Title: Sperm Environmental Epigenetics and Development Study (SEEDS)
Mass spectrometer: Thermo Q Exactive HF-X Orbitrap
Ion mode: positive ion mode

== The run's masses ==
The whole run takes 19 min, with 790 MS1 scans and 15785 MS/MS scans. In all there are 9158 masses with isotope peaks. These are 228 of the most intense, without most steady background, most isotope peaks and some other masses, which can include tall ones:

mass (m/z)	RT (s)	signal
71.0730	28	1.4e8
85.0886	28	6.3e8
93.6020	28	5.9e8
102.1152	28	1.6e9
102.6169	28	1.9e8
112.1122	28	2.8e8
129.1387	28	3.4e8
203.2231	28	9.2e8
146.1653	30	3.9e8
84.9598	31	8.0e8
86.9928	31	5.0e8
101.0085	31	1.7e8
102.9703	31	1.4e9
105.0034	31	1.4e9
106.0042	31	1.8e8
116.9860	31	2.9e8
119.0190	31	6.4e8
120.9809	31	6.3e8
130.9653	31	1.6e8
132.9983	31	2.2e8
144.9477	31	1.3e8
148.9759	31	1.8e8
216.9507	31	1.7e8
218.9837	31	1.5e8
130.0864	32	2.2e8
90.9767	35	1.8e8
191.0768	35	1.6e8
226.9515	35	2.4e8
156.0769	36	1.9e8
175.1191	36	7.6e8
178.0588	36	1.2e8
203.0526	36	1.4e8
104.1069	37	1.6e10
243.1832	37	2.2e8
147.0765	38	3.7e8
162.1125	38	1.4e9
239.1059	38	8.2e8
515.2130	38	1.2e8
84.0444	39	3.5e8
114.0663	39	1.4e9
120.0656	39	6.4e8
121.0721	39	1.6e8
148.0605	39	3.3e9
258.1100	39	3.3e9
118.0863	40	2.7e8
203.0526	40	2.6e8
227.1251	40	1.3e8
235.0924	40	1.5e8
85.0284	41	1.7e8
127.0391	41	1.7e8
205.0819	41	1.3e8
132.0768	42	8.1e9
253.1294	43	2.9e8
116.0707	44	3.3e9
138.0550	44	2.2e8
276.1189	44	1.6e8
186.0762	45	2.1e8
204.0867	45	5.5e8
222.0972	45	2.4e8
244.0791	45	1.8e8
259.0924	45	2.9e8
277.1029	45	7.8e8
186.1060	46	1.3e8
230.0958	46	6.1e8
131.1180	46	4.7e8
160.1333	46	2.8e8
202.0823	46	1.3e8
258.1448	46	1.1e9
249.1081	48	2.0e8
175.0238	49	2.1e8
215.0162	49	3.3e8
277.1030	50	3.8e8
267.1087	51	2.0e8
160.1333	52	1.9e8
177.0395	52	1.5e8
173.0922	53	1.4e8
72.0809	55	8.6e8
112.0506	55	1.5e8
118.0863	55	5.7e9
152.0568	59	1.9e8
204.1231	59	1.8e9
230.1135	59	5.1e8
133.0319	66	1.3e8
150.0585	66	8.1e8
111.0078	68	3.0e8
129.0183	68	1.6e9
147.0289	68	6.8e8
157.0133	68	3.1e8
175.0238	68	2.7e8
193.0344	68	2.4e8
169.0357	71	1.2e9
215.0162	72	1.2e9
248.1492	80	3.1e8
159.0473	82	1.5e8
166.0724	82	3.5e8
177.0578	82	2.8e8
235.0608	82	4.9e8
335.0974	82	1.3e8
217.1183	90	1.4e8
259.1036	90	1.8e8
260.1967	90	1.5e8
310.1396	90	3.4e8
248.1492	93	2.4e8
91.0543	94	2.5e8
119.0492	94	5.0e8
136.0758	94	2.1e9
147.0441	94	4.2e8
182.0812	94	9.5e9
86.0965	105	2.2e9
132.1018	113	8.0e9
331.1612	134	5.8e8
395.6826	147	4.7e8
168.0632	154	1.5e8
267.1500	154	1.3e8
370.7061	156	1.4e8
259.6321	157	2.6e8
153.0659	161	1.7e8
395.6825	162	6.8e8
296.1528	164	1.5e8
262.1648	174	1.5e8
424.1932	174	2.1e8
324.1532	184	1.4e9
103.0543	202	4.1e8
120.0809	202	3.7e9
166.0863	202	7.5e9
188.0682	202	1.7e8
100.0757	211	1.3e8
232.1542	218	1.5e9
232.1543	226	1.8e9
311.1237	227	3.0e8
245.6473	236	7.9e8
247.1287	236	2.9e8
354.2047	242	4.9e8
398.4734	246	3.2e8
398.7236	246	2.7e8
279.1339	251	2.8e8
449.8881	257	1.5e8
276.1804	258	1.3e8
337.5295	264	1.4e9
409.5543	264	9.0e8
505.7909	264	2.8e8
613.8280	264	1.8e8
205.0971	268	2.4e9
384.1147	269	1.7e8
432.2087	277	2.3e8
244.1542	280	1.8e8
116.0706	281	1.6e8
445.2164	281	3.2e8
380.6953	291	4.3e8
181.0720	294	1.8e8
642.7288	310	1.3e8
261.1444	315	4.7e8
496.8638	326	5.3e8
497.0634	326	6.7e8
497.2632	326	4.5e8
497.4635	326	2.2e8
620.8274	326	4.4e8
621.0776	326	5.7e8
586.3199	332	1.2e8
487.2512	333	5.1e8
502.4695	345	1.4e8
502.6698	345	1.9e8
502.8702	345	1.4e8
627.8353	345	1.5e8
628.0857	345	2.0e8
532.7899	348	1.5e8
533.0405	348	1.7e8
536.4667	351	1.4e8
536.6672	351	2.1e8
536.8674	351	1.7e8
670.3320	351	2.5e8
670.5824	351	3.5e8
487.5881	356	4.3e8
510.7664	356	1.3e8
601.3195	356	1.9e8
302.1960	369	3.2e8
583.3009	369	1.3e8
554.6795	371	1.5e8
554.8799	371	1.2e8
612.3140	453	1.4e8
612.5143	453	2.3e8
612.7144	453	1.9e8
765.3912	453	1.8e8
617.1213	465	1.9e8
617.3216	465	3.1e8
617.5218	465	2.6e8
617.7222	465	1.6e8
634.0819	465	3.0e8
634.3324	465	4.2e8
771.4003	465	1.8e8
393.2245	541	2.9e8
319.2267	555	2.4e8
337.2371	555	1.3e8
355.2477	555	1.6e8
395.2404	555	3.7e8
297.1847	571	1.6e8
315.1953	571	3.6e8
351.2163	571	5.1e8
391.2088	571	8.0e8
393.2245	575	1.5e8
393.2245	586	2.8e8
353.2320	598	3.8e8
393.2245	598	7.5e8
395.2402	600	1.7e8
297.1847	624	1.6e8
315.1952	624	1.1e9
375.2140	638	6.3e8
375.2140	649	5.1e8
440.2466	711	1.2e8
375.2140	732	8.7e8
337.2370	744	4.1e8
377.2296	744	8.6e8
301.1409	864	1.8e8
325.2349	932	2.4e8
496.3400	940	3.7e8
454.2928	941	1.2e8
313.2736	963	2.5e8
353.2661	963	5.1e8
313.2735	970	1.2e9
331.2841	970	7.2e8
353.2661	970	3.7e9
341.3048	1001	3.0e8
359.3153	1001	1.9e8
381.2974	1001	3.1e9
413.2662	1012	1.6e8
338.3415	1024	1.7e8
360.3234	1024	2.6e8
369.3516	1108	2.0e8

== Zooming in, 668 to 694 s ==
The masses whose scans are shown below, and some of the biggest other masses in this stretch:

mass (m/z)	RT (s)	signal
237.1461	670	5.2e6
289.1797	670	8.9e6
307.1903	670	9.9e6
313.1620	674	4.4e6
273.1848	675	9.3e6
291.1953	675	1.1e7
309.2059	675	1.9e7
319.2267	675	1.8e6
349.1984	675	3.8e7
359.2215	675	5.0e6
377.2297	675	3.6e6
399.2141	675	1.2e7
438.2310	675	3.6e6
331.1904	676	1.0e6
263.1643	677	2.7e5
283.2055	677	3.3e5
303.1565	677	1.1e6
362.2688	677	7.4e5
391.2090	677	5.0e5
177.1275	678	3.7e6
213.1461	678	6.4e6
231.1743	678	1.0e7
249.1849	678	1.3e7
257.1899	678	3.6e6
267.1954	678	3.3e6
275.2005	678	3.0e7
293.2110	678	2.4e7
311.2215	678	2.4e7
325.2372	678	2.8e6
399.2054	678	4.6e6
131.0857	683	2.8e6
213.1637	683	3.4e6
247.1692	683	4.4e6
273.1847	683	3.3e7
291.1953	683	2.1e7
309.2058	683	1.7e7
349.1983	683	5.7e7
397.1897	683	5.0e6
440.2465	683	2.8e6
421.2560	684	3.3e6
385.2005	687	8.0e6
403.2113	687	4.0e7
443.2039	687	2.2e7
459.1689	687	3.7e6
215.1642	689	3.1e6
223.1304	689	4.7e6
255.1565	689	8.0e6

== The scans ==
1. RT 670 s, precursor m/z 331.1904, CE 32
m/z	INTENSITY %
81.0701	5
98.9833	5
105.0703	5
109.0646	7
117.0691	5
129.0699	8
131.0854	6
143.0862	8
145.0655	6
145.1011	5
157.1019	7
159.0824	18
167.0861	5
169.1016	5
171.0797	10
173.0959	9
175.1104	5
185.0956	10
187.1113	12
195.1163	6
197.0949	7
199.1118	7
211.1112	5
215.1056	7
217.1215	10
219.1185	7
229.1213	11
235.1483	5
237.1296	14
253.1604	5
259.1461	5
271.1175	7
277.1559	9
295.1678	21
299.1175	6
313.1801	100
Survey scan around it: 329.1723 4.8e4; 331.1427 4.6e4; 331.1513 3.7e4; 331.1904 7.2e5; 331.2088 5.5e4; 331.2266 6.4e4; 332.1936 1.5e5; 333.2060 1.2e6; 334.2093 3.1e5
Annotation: Ion formula C20H27O4+; adduct and structure open.
Annotated peaks: 81.0701 = C6H9+; 105.0703 = C8H9+; 109.0646 = C7H9O+; 117.0691 = C9H9+; 129.0699 = C10H9+; 131.0854 = C10H11+; 143.0862 = C11H11+; 145.0655 = C10H9O+; 145.1011 = C11H13+; 157.1019 = C12H13+; 167.0861 = C13H11+; 169.1016 = C13H13+; 171.0797 = C12H11O+; 173.0959 = C12H13O+; 185.0956 = C13H13O+; 187.1113 = C13H15O+; 195.1163 = C15H15+; 199.1118 = C14H15O+; 211.1112 = C15H15O+; 217.1215 = C14H17O2+; 235.1483 = C18H19+; 313.1801 = C20H25O3+ (H2O lost)

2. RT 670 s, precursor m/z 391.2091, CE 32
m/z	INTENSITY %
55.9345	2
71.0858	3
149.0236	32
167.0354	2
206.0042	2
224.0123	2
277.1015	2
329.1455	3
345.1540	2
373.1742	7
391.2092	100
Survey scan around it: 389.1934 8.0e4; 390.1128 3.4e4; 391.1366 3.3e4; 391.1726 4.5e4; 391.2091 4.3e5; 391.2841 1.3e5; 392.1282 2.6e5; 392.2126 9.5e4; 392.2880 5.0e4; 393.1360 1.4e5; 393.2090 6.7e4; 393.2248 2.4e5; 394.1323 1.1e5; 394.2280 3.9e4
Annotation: Tentative composition C20H32NaO6+. This scan alone may not settle the call.
Chance of each structure for C20H32O6 [M+Na]+: Rhomotoxin, CC1(O)CC23CC(O)C4(O)C(C5OC5C4(C)C)C(C)(O)C2CCC1C3O: 0.11; other: 0.89
Annotated peaks: 71.0858 = C5H11+; 149.0236 = C8H5O3+; 391.2092 = C20H32NaO6+ (precursor)

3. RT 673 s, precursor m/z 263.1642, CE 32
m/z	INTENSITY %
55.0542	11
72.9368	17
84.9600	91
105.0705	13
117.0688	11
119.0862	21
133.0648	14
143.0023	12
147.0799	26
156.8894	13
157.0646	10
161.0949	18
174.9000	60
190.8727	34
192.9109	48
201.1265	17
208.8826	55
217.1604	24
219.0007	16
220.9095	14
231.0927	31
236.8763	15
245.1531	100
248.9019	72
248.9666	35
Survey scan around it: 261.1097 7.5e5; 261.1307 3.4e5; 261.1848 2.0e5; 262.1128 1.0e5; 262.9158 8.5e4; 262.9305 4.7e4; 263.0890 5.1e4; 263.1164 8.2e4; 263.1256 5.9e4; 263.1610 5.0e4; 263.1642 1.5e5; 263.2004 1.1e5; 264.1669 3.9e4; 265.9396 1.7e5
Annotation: Precursor loses H2O to 245.1531. Low-mass fragments fit 119.0862 C9H11+, 105.0705 C8H9+, 55.0542 C4H7+. Formula: undetermined. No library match. The spectrum may be mixed.

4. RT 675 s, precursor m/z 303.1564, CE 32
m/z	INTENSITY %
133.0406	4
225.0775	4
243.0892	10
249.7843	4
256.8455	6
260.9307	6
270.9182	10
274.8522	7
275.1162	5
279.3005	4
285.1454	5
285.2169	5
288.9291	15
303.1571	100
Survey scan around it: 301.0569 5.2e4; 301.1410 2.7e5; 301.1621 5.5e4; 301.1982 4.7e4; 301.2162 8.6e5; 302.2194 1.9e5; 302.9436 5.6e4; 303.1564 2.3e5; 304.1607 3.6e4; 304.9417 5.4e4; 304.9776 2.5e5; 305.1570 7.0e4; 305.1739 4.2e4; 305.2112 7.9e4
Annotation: Ion formula C16H24NaO4+; adduct and structure open. This scan alone may not settle the call.

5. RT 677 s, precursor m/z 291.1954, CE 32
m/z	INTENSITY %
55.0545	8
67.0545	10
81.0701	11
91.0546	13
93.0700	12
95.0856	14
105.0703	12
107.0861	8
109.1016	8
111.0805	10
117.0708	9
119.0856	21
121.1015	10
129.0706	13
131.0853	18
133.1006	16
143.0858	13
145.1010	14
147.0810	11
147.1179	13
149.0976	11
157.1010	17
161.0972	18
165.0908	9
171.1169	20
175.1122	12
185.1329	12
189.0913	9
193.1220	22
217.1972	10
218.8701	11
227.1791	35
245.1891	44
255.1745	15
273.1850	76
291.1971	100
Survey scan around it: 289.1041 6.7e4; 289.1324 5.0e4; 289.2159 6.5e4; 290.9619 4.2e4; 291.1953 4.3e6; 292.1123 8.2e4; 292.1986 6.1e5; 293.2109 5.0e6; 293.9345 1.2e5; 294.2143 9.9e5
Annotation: Ion formula C18H27O3+; adduct and structure open.
Annotated peaks: 55.0545 = C4H7+; 67.0545 = C5H7+; 81.0701 = C6H9+; 91.0546 = C7H7+; 93.0700 = C7H9+; 95.0856 = C7H11+; 105.0703 = C8H9+; 107.0861 = C8H11+; 109.1016 = C8H13+; 111.0805 = C7H11O+; 117.0708 = C9H9+; 119.0856 = C9H11+; 121.1015 = C9H13+; 129.0706 = C10H9+; 131.0853 = C10H11+; 133.1006 = C10H13+; 143.0858 = C11H11+; 145.1010 = C11H13+; 147.0810 = C10H11O+; 147.1179 = C11H15+; 157.1010 = C12H13+; 165.0908 = C10H13O2+; 171.1169 = C13H15+; 175.1122 = C12H15O+; 185.1329 = C14H17+; 189.0913 = C12H13O2+; 193.1220 = C12H17O2+ (C6H10O lost); 227.1791 = C17H23+ (CH2O2 + H2O lost); 255.1745 = C18H23O+ (2 H2O lost); 273.1850 = C18H25O2+ (H2O lost); 291.1971 = C18H27O3+ (precursor)

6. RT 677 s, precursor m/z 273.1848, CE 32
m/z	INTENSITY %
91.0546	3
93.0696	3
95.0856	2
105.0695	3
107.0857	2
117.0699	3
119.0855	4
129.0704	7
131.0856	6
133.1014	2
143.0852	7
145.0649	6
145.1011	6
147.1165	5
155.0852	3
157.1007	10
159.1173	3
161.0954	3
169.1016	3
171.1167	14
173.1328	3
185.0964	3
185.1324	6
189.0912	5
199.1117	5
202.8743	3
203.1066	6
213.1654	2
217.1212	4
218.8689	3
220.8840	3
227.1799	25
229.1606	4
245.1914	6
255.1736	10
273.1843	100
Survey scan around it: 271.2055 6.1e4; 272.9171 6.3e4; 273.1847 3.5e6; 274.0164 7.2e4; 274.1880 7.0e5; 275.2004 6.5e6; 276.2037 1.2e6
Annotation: Ion formula C18H25O2+; adduct and structure open.
Annotated peaks: 91.0546 = C7H7+; 93.0696 = C7H9+; 95.0856 = C7H11+; 105.0695 = C8H9+; 107.0857 = C8H11+; 117.0699 = C9H9+; 119.0855 = C9H11+; 129.0704 = C10H9+; 131.0856 = C10H11+; 133.1014 = C10H13+; 143.0852 = C11H11+; 145.0649 = C10H9O+; 145.1011 = C11H13+; 147.1165 = C11H15+; 155.0852 = C12H11+; 157.1007 = C12H13+; 159.1173 = C12H15+; 161.0954 = C11H13O+; 169.1016 = C13H13+; 171.1167 = C13H15+; 173.1328 = C13H17+; 185.0964 = C13H13O+ (C5H12O lost); 185.1324 = C14H17+ (C4H8O2 lost); 189.0912 = C12H13O2+ (C6H12 lost); 199.1117 = C14H15O+ (C4H10O lost); 203.1066 = C13H15O2+ (C5H10 lost); 227.1799 = C17H23+ (CH2O2 lost); 273.1843 = C18H25O2+ (precursor)

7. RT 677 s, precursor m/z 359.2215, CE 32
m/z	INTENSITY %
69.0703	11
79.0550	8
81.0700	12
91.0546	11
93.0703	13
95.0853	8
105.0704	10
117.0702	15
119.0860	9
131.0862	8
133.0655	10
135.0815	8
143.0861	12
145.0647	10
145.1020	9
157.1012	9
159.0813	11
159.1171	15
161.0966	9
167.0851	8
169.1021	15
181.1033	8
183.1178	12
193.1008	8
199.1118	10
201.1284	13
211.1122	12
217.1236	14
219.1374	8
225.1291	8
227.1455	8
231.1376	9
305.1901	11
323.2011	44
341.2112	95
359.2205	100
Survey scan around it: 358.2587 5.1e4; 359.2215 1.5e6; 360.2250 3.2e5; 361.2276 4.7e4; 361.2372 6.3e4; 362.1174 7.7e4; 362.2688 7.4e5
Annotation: Ion formula C22H31O4+; adduct and structure open.
Annotated peaks: 69.0703 = C5H9+; 79.0550 = C6H7+; 81.0700 = C6H9+; 91.0546 = C7H7+; 93.0703 = C7H9+; 95.0853 = C7H11+; 105.0704 = C8H9+; 117.0702 = C9H9+; 119.0860 = C9H11+; 131.0862 = C10H11+; 133.0655 = C9H9O+; 135.0815 = C9H11O+; 143.0861 = C11H11+; 145.0647 = C10H9O+; 145.1020 = C11H13+; 157.1012 = C12H13+; 159.0813 = C11H11O+; 159.1171 = C12H15+; 161.0966 = C11H13O+; 167.0851 = C13H11+; 169.1021 = C13H13+; 183.1178 = C14H15+; 193.1008 = C15H13+; 199.1118 = C14H15O+; 201.1284 = C14H17O+; 211.1122 = C15H15O+; 219.1374 = C14H19O2+; 231.1376 = C15H19O2+; 305.1901 = C22H25O+ (3 H2O lost); 323.2011 = C22H27O2+ (2 H2O lost); 341.2112 = C22H29O3+ (H2O lost); 359.2205 = C22H31O4+ (precursor)

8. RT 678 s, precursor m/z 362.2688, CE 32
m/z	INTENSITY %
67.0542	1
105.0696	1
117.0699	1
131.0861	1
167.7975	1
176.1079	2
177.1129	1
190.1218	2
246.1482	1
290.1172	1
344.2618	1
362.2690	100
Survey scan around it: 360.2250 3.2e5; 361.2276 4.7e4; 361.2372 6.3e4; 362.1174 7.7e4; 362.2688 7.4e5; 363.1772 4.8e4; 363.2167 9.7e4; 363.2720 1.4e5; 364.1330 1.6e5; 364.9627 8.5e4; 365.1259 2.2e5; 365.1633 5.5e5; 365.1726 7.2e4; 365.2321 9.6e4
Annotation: Tentative composition C22H36NO3+.
Annotated peaks: 67.0542 = C5H7+; 105.0696 = C8H9+; 117.0699 = C9H9+; 131.0861 = C10H11+; 176.1079 = C11H14NO+; 246.1482 = C15H20NO2+; 362.2690 = C22H36NO3+ (precursor)

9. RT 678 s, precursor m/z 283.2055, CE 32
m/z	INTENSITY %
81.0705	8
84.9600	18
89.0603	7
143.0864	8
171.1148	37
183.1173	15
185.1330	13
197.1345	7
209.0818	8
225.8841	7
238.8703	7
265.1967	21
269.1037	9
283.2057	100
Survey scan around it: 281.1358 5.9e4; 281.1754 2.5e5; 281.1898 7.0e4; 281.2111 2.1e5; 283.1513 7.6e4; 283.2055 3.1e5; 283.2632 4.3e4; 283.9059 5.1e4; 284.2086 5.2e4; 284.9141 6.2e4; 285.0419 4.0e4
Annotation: Tentative composition C20H27O+.

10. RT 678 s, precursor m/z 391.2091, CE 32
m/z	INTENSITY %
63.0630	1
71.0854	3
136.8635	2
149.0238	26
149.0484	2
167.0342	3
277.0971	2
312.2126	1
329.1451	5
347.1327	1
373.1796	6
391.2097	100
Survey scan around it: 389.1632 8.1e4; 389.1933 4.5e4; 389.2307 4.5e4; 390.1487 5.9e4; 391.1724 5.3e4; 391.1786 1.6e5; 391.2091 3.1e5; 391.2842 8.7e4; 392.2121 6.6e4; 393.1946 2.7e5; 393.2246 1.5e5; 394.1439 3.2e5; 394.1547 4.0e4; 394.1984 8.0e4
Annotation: Tentative composition C20H32NaO6+. This scan alone may not settle the call.
Chance of each structure for C20H32O6 [M+Na]+: Rhomotoxin, CC1(O)CC23CC(O)C4(O)C(C5OC5C4(C)C)C(C)(O)C2CCC1C3O: 0.11; other: 0.89
Annotated peaks: 71.0854 = C5H11+; 149.0238 = C8H5O3+; 167.0342 = C8H7O4+; 391.2097 = C20H32NaO6+ (precursor)

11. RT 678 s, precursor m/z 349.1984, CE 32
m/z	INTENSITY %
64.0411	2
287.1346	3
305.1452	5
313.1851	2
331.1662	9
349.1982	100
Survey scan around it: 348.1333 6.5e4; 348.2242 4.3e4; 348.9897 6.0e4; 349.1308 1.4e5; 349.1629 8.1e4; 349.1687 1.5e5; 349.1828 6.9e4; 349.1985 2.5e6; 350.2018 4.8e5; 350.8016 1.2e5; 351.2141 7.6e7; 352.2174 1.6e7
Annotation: Tentative composition C18H30NaO5+. This scan alone may not settle the call.

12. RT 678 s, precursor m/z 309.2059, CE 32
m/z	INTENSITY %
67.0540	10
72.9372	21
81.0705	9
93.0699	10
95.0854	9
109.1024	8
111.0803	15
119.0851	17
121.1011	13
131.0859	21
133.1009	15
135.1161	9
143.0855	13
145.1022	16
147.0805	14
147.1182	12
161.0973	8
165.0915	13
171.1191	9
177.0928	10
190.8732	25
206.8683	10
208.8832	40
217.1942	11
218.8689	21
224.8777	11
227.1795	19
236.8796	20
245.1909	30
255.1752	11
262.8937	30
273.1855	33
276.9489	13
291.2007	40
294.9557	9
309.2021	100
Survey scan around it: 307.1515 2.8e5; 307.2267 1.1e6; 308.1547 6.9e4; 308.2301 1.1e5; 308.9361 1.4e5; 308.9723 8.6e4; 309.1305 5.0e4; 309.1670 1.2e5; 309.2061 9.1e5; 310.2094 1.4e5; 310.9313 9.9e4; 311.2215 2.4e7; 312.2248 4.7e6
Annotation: Precursor loses 2 H2O to 273.1855, 3 H2O to 255.1752, CH2O2 + H2O to 245.1909. Low-mass fragments fit 165.0915 C10H13O2+, 133.1009 C10H13+, 131.0859 C10H11+, 121.1011 C9H13+, 119.0851 C9H11+, 111.0803 C7H11O+, 95.0854 C7H11+, 93.0699 C7H9+, 81.0705 C6H9+, 67.0540 C5H7+. Formula: undetermined. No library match.

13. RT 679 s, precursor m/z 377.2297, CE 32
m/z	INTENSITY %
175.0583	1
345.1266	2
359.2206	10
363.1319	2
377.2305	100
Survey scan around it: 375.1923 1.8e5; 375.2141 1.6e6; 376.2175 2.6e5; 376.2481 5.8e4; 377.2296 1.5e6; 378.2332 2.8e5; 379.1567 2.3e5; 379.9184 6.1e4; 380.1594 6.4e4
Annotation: Ion formula C20H34NaO5+; adduct and structure open.
Annotated peaks: 175.0583 = C5H12NaO5+; 359.2206 = C20H32NaO4+ (H2O lost); 377.2305 = C20H34NaO5+ (precursor)

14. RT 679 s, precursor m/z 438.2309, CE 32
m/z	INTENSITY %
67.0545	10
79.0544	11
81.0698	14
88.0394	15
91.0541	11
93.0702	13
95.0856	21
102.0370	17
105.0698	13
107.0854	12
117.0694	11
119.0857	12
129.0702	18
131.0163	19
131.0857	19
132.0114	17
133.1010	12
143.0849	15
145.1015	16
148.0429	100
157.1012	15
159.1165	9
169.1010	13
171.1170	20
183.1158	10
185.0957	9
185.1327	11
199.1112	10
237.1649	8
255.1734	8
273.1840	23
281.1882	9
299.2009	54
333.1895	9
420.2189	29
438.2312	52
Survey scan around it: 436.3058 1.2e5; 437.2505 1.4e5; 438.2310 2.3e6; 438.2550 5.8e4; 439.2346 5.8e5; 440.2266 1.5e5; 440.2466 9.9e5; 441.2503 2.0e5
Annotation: Ion formula C23H36NO5S+; adduct and structure open.
Annotated peaks: 67.0545 = C5H7+; 79.0544 = C6H7+; 81.0698 = C6H9+; 88.0394 = C3H6NO2+; 91.0541 = C7H7+; 93.0702 = C7H9+; 95.0856 = C7H11+; 102.0370 = C4H8NS+; 105.0698 = C8H9+; 107.0854 = C8H11+; 117.0694 = C9H9+; 119.0857 = C9H11+; 129.0702 = C10H9+; 131.0163 = C5H7O2S+; 131.0857 = C10H11+; 132.0114 = C4H6NO2S+; 133.1010 = C10H13+; 143.0849 = C11H11+; 145.1015 = C11H13+; 148.0429 = C5H10NO2S+; 157.1012 = C12H13+; 159.1165 = C12H15+; 169.1010 = C13H13+; 171.1170 = C13H15+; 185.0957 = C13H13O+; 185.1327 = C14H17+; 199.1112 = C14H15O+; 237.1649 = C18H21+; 299.2009 = C20H27O2+; 333.1895 = C20H29O2S+; 438.2312 = C23H36NO5S+ (precursor)

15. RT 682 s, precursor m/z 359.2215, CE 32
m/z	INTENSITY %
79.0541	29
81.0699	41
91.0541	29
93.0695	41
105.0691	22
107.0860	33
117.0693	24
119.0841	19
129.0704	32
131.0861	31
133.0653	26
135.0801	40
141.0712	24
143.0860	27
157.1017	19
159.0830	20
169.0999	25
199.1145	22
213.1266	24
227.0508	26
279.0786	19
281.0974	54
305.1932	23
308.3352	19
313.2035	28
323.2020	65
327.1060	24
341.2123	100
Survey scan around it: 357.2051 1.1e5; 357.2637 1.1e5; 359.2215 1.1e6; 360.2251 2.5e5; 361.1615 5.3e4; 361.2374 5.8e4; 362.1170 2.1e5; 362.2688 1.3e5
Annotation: Precursor loses H2O to 341.2123. Low-mass fragments fit 157.1017 C12H13+, 143.0860 C11H11+, 131.0861 C10H11+, 129.0704 C10H9+, 107.0860 C8H11+, 93.0695 C7H9+, 91.0541 C7H7+, 81.0699 C6H9+, 79.0541 C6H7+. Formula: undetermined. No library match.

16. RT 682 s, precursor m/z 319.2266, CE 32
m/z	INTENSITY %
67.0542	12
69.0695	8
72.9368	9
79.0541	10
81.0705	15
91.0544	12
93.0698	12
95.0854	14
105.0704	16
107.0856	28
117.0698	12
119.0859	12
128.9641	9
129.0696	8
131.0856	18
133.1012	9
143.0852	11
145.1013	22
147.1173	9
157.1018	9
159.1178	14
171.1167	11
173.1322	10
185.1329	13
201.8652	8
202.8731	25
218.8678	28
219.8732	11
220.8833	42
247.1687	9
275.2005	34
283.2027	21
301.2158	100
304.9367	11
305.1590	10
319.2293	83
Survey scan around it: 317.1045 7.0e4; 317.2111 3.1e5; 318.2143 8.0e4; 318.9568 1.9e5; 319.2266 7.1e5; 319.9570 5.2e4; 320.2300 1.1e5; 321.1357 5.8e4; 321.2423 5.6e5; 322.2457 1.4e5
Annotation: Precursor loses H2O to 301.2158. Low-mass fragments fit 173.1322 C13H17+, 171.1167 C13H15+, 157.1018 C12H13+, 147.1173 C11H15+, 145.1013 C11H13+, 143.0852 C11H11+, 133.1012 C10H13+, 131.0856 C10H11+, 129.0696 C10H9+, 119.0859 C9H11+, 117.0698 C9H9+, 107.0856 C8H11+, 105.0704 C8H9+, 95.0854 C7H11+, 93.0698 C7H9+, 91.0544 C7H7+, 81.0705 C6H9+, 79.0541 C6H7+, 69.0695 C5H9+, 67.0542 C5H7+. Formula: undetermined. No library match.

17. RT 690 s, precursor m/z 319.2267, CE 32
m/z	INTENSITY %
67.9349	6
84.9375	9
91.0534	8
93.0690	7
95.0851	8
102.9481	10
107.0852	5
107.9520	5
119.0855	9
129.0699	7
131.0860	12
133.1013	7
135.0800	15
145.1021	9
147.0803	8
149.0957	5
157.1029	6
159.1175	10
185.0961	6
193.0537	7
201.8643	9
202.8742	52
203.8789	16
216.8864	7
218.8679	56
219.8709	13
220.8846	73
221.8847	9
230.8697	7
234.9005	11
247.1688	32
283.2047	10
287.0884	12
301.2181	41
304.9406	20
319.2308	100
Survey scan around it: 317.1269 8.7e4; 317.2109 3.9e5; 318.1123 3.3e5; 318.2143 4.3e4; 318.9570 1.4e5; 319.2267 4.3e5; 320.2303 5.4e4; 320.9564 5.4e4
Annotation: Precursor loses 2 H2O to 283.2047. Low-mass fragments fit 159.1175 C12H15+, 133.1013 C10H13+, 131.0860 C10H11+, 129.0699 C10H9+, 119.0855 C9H11+, 107.0852 C8H11+, 95.0851 C7H11+. Formula: undetermined. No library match.

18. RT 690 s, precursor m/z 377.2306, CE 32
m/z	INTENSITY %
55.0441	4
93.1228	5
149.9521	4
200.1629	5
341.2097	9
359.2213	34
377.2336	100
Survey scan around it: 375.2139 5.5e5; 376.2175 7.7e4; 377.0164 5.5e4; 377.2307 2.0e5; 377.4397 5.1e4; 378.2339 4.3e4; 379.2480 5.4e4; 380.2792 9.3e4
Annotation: Ion formula C22H33O5+; adduct and structure open. This scan alone may not settle the call.
Annotated peaks: 359.2213 = C22H31O4+ (H2O lost); 377.2336 = C22H33O5+ (precursor)

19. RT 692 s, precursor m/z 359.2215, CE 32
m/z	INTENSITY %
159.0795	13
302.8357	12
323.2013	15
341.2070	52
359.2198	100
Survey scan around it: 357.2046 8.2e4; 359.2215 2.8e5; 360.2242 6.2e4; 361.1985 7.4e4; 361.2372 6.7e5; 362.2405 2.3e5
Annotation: Ion formula C22H31O4+; adduct and structure open.

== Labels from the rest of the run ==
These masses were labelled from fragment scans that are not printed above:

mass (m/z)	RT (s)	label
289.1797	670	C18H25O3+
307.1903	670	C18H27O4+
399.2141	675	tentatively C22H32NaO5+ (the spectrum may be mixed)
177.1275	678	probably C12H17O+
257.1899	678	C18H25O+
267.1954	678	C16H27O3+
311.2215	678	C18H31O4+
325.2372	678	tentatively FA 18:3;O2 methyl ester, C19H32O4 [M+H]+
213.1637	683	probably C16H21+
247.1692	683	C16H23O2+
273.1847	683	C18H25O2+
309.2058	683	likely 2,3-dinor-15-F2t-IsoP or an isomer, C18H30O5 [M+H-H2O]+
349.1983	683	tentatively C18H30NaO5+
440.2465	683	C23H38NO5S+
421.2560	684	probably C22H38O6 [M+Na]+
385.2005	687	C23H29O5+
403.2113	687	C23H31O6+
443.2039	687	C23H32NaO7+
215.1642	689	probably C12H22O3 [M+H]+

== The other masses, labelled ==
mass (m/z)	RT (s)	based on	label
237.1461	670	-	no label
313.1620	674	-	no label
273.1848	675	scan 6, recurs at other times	C18H25O2+ (perhaps background, or a peak's tail)
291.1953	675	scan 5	C18H27O3+
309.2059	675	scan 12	no label
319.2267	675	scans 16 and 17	no label
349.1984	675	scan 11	tentatively C18H30NaO5+
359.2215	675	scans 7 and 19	C22H31O4+
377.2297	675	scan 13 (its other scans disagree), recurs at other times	C20H34NaO5+ (perhaps background, or a peak's tail)
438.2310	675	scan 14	C23H36NO5S+
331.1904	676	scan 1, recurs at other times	C20H27O4+ (perhaps background, or a peak's tail)
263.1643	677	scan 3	no label
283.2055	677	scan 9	tentatively C20H27O+
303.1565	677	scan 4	probably C16H24NaO4+
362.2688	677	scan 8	tentatively C22H36NO3+
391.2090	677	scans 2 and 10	tentatively C20H32NaO6+
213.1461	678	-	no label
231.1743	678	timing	probably [M+H-2H2O]+ of the molecule that gives 267.1954 (C16H26O3)
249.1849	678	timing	probably [M+H-H2O]+ of the molecule that gives 267.1954 (C16H26O3)
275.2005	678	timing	probably [M+H-2H2O]+ of the molecule that gives 311.2215 (C18H30O4)
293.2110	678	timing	probably [M+H-H2O]+ of the molecule that gives 311.2215 (C18H30O4)
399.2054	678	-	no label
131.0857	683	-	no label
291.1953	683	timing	probably [M+H-2H2O]+ of the molecule that gives 309.2058 (likely 2,3-dinor-15-F2t-IsoP or an isomer)
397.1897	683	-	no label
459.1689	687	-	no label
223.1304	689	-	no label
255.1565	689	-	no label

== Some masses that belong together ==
- At 678 s, 3 masses probably come from one molecule, C18H30O4: 311.2215 [M+H]+, 293.2110 [M+H-H2O]+ and 275.2005 [M+H-2H2O]+.
- At 678 s, 3 masses probably come from one molecule, C16H26O3: 267.1954 [M+H]+, 249.1849 [M+H-H2O]+ and 231.1743 [M+H-2H2O]+.
- At 683 s, 2 masses probably come from one molecule, likely 2,3-dinor-15-F2t-IsoP or an isomer (C18H30O5): 309.2058 [M+H-H2O]+ and 291.1953 [M+H-2H2O]+.